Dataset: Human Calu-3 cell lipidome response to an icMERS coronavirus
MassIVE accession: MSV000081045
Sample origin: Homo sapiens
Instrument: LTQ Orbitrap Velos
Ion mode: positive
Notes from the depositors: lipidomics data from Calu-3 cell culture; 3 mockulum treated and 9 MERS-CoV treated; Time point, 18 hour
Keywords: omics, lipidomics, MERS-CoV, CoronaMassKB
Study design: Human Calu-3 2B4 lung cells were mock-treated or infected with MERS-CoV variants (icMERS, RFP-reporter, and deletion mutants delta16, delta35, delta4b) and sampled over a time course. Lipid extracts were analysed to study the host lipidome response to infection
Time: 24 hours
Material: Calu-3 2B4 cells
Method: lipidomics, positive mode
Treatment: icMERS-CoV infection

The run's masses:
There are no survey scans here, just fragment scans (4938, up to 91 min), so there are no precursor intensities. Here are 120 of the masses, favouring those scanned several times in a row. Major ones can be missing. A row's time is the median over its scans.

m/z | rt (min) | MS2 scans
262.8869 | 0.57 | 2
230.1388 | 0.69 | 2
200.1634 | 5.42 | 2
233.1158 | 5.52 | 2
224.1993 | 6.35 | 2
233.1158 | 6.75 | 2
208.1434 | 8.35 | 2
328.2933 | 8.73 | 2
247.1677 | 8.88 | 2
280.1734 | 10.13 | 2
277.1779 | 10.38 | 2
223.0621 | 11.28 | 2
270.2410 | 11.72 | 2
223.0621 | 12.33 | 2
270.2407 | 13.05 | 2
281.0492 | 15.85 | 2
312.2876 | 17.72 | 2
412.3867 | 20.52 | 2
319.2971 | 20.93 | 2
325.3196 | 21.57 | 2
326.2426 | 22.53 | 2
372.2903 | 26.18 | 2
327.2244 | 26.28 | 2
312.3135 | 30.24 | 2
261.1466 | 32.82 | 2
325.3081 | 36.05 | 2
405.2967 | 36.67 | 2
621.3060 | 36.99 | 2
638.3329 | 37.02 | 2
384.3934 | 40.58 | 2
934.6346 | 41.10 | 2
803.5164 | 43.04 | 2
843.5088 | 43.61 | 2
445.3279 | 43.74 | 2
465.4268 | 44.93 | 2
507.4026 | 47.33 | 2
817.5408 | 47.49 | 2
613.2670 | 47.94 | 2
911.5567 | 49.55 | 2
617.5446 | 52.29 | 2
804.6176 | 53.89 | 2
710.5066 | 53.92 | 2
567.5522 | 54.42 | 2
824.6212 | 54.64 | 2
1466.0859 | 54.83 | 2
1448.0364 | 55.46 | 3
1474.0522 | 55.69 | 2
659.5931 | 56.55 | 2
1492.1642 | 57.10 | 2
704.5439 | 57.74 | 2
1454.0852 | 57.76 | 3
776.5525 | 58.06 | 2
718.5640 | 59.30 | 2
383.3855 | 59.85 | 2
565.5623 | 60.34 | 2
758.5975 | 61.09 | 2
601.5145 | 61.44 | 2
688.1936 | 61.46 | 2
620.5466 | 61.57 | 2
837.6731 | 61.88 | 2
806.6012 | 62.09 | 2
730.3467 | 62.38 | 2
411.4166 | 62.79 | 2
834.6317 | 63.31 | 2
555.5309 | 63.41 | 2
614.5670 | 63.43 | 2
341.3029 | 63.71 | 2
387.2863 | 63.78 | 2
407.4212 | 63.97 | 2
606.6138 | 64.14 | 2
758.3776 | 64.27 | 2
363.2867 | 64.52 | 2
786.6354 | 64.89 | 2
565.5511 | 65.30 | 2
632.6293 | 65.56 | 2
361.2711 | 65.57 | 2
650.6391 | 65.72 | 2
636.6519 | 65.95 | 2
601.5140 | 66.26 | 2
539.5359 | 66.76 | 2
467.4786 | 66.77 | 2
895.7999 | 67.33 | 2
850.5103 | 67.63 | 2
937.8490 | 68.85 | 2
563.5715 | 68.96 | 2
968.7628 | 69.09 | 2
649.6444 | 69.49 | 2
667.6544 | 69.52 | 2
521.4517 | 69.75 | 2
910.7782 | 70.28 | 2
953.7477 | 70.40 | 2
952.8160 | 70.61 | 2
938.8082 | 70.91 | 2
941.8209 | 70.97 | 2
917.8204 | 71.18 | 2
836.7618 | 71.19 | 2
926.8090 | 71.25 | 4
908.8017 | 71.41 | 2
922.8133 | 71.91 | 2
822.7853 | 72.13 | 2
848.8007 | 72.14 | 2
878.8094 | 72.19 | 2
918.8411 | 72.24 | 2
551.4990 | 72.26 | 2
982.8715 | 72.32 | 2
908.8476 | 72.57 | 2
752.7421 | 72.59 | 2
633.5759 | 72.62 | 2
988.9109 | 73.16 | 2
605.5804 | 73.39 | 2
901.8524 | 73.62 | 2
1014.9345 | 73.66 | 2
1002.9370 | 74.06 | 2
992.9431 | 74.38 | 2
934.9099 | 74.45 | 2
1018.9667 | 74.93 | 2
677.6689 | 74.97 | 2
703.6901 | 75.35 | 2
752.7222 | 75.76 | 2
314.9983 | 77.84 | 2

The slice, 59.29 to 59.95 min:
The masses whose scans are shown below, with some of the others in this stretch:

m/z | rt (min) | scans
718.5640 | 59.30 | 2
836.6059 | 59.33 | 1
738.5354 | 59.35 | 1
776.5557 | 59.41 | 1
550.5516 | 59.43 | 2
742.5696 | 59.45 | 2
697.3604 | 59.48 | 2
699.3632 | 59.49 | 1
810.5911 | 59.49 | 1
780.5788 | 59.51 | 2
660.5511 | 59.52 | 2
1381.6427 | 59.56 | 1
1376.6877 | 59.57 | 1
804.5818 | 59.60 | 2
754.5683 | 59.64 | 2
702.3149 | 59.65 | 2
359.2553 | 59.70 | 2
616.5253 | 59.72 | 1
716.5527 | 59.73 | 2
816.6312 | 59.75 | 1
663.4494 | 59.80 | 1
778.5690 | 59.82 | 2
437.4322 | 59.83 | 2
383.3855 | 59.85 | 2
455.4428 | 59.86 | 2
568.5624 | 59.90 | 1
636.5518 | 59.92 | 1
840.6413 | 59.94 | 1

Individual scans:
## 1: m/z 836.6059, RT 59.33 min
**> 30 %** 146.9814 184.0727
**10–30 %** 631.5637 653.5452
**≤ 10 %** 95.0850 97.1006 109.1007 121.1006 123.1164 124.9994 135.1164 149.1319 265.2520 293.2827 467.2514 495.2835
Best ion formula, uncertain: C46H88NNaO8P+. This scan alone may not settle the call. Confidence 0.67.

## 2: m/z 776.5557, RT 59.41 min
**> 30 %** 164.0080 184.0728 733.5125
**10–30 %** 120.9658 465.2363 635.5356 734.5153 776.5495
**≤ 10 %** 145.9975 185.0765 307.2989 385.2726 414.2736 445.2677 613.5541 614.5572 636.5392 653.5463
Best ion formula, uncertain: C45H79NO7P+. This scan alone may not settle the call. Confidence 0.70.

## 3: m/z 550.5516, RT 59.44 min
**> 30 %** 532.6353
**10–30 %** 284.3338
Best ion formula, uncertain: C36H72NO2+. Some main peaks are unassigned, so the spectrum may be mixed.

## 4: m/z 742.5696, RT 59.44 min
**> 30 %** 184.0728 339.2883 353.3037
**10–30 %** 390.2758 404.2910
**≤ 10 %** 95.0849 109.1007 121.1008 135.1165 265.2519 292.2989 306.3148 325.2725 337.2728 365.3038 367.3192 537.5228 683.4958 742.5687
Best ion formula, uncertain: C42H81NO7P+.

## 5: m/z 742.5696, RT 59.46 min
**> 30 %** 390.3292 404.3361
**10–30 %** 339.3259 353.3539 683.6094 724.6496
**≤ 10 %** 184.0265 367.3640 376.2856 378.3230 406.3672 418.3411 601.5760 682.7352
Best ion formula, uncertain: C42H81NO7P+. This scan alone may not settle the call.

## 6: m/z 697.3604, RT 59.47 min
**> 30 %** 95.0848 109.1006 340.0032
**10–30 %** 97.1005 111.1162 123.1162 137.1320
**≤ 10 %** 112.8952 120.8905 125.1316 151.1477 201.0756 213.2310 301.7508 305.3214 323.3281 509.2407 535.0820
Fragments with one fitting formula: 123.1162 C9H15+, 111.1162 C8H15+, 109.1006 C8H13+, 97.1005 C7H13+, 95.0848 C7H11+.

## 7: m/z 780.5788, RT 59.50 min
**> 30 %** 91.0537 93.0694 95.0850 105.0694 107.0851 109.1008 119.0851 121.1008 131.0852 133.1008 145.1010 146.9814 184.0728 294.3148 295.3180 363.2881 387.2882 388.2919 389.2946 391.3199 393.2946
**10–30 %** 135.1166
Fragments with one fitting formula: 119.0851 C9H11+, 105.0694 C8H9+, 95.0850 C7H11+, 93.0694 C7H9+, 91.0537 C7H7+.

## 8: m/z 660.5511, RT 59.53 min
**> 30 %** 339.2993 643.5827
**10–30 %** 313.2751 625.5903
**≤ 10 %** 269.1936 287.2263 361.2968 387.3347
Best ion formula, uncertain: C41H74NO5+. This scan alone may not settle the call. Some main peaks are unassigned, so the spectrum may be mixed.

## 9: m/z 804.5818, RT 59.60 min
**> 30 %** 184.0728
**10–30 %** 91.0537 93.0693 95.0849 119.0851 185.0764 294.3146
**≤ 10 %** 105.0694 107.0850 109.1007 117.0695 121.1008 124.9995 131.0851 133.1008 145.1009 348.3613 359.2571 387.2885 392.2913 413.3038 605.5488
Fragment formulas: 294.3146 C20H40N+, 184.0728 C5H15NO4P+, 119.0851 C9H11+, 95.0849 C7H11+, 93.0693 C7H9+, 91.0537 C7H7+. Best ion formula, uncertain: C47H83NO7P+. Confidence 0.64. Class: Glycerophospholipids.

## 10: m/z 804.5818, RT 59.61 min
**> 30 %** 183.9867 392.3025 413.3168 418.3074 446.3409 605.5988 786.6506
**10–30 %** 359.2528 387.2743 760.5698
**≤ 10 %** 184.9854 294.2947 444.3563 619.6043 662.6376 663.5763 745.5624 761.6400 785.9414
Best ion formula, uncertain: C47H83NO7P+. Confidence 0.88. Class: Glycerophospholipids. This scan alone may not settle the call.

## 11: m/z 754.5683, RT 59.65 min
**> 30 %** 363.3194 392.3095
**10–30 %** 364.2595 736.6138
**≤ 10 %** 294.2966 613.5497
Best ion formula, uncertain: C43H81NO7P+. This scan alone may not settle the call.

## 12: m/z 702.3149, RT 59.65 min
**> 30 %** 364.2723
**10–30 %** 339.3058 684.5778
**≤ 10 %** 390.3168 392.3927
Tentative formulas, best first: C39H45FN3O8+ 0.81. Top candidate: [M+H]+ of C39H44FN3O8.

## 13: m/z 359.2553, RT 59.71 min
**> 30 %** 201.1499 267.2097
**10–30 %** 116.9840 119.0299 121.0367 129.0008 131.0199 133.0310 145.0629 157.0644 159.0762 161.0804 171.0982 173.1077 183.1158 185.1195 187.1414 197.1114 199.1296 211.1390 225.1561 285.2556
Neutral losses: C2H2O3 to 285.2556. Fragments: 285.2556 C21H33+, 267.2097 C20H27+, 183.1158 C14H15+, 157.0644 C11H9O+. Best ion formula, uncertain: C23H35O3+. Some main peaks are unassigned, so the spectrum may be mixed.

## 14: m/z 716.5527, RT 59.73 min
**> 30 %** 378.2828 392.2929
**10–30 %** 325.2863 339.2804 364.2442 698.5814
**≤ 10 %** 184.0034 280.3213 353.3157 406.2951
Ion formula C40H79NO7P+; adduct and structure open. This scan alone may not settle the call.

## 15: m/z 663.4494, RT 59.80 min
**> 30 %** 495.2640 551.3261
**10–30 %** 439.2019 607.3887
Neutral losses: C4H8 to 607.3887. Assigned ions: 607.3887 C38H56O4P+, 551.3261 C34H48O4P+, 495.2640 C30H40O4P+. Likely Tris(2,4-di-tert-butylphenyl)phosphate, CC(C)(C)c1ccc(OP(=O)(Oc2ccc(C(C)(C)C)cc2C(C)(C)C)Oc2ccc(C(C)(C)C)cc2C(C)(C)C)c(C(C)(C)C)c1 or a close isomer (C42H63O4P, [M+H]+). Confidence 0.75. Class: Organic phosphoric acids and derivatives.
Ranked candidates for C42H63O4P [M+H]+: Tris(2,4-di-tert-butylphenyl)phosphate, CC(C)(C)c1ccc(OP(=O)(Oc2ccc(C(C)(C)C)cc2C(C)(C)C)Oc2ccc(C(C)(C)C)cc2C(C)(C)C)c(C(C)(C)C)c1, p=40% | tris(3,5-ditert-butylphenyl) phosphate, CC(C)(C)c1cc(OP(=O)(Oc2cc(C(C)(C)C)cc(C(C)(C)C)c2)Oc2cc(C(C)(C)C)cc(C(C)(C)C)c2)cc(C(C)(C)C)c1, p=4% | not listed, p=56%

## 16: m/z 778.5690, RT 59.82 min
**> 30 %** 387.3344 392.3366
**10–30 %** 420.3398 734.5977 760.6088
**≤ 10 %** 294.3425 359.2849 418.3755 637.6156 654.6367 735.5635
Best ion formula, uncertain: C45H81NO7P+.

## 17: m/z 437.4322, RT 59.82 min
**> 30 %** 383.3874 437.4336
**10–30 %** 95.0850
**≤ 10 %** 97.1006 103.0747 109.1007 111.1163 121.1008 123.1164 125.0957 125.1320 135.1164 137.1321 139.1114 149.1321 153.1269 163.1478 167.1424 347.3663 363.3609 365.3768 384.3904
Best ion formula, uncertain: C29H57O2+. This ion alone may not settle the call. Confidence 0.55.

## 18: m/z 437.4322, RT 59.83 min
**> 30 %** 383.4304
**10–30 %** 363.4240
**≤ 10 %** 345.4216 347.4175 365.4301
Best ion formula, uncertain: C29H57O2+. This ion alone may not settle the call. Some main peaks are unassigned, so the spectrum may be mixed.

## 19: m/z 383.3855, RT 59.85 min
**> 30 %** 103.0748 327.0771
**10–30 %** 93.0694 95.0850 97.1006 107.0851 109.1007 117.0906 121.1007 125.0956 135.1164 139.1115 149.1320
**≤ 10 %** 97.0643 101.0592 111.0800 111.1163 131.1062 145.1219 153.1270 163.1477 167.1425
Assigned ions: 103.0748 C5H11O2+, 97.1006 C7H13+. C25H51O2+; most likely C25H50O2 as [M+H]+. No structure assigned. Confidence 0.87. Class: Fatty Acyls.
Ranked candidates for C25H50O2 [M+H]+: Methyl tetracosanoate, CCCCCCCCCCCCCCCCCCCCCCCC(=O)OC, p=38% | not listed, p=62%

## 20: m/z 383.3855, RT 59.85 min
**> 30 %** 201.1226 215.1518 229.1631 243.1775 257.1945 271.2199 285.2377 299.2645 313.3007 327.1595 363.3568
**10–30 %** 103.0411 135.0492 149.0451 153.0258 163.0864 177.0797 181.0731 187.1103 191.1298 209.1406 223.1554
Best ion formula, uncertain: C25H51O2+. This scan alone may not settle the call. Some main peaks are unassigned, so the spectrum may be mixed.

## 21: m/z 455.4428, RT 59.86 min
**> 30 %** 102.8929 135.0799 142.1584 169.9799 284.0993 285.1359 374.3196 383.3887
Best ion formula, uncertain: C29H59O3+.

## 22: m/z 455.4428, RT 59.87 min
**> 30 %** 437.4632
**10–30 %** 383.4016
Best ion formula, uncertain: C29H59O3+. This scan alone may not settle the call. Some main peaks are unassigned, so the spectrum may be mixed.

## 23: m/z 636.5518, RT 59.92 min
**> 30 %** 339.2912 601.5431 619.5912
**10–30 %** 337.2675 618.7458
Ion formula C39H74NO5+; adduct and structure open. Confidence 0.92. Class: Glycerolipids.

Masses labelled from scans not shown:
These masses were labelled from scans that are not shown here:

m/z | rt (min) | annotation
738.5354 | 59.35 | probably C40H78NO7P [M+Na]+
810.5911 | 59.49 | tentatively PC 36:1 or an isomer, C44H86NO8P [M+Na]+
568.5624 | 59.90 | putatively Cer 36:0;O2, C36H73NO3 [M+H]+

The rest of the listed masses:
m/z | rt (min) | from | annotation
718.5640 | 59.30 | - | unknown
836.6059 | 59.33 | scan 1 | tentatively C46H88NNaO8P+
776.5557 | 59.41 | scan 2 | tentatively C45H79NO7P+
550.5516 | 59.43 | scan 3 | tentatively C36H72NO2+ (the spectrum may be mixed)
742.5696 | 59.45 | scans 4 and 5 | tentatively C42H81NO7P+
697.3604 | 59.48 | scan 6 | unknown
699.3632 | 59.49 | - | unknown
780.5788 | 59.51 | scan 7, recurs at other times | unknown (perhaps background, or a peak's tail)
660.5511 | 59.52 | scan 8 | tentatively C41H74NO5+ (the spectrum may be mixed)
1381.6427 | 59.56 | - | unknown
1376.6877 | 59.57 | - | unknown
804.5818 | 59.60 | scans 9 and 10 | tentatively C47H83NO7P+
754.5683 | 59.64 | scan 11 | tentatively C43H81NO7P+
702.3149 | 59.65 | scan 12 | unknown
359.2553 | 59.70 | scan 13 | tentatively C23H35O3+ (the spectrum may be mixed)
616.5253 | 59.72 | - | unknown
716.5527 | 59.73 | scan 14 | probably C40H79NO7P+
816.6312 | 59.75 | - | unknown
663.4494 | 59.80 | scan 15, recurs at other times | likely Tris(2,4-di-tert-butylphenyl)phosphate or an isomer, C42H63O4P [M+H]+, usually a lab contaminant (perhaps background, or a peak's tail)
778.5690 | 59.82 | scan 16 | tentatively C45H81NO7P+
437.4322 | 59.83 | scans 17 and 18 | tentatively C29H57O2+
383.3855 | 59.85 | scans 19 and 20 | probably C25H50O2 [M+H]+
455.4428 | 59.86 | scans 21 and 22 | tentatively C29H59O3+
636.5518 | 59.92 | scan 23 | C39H74NO5+
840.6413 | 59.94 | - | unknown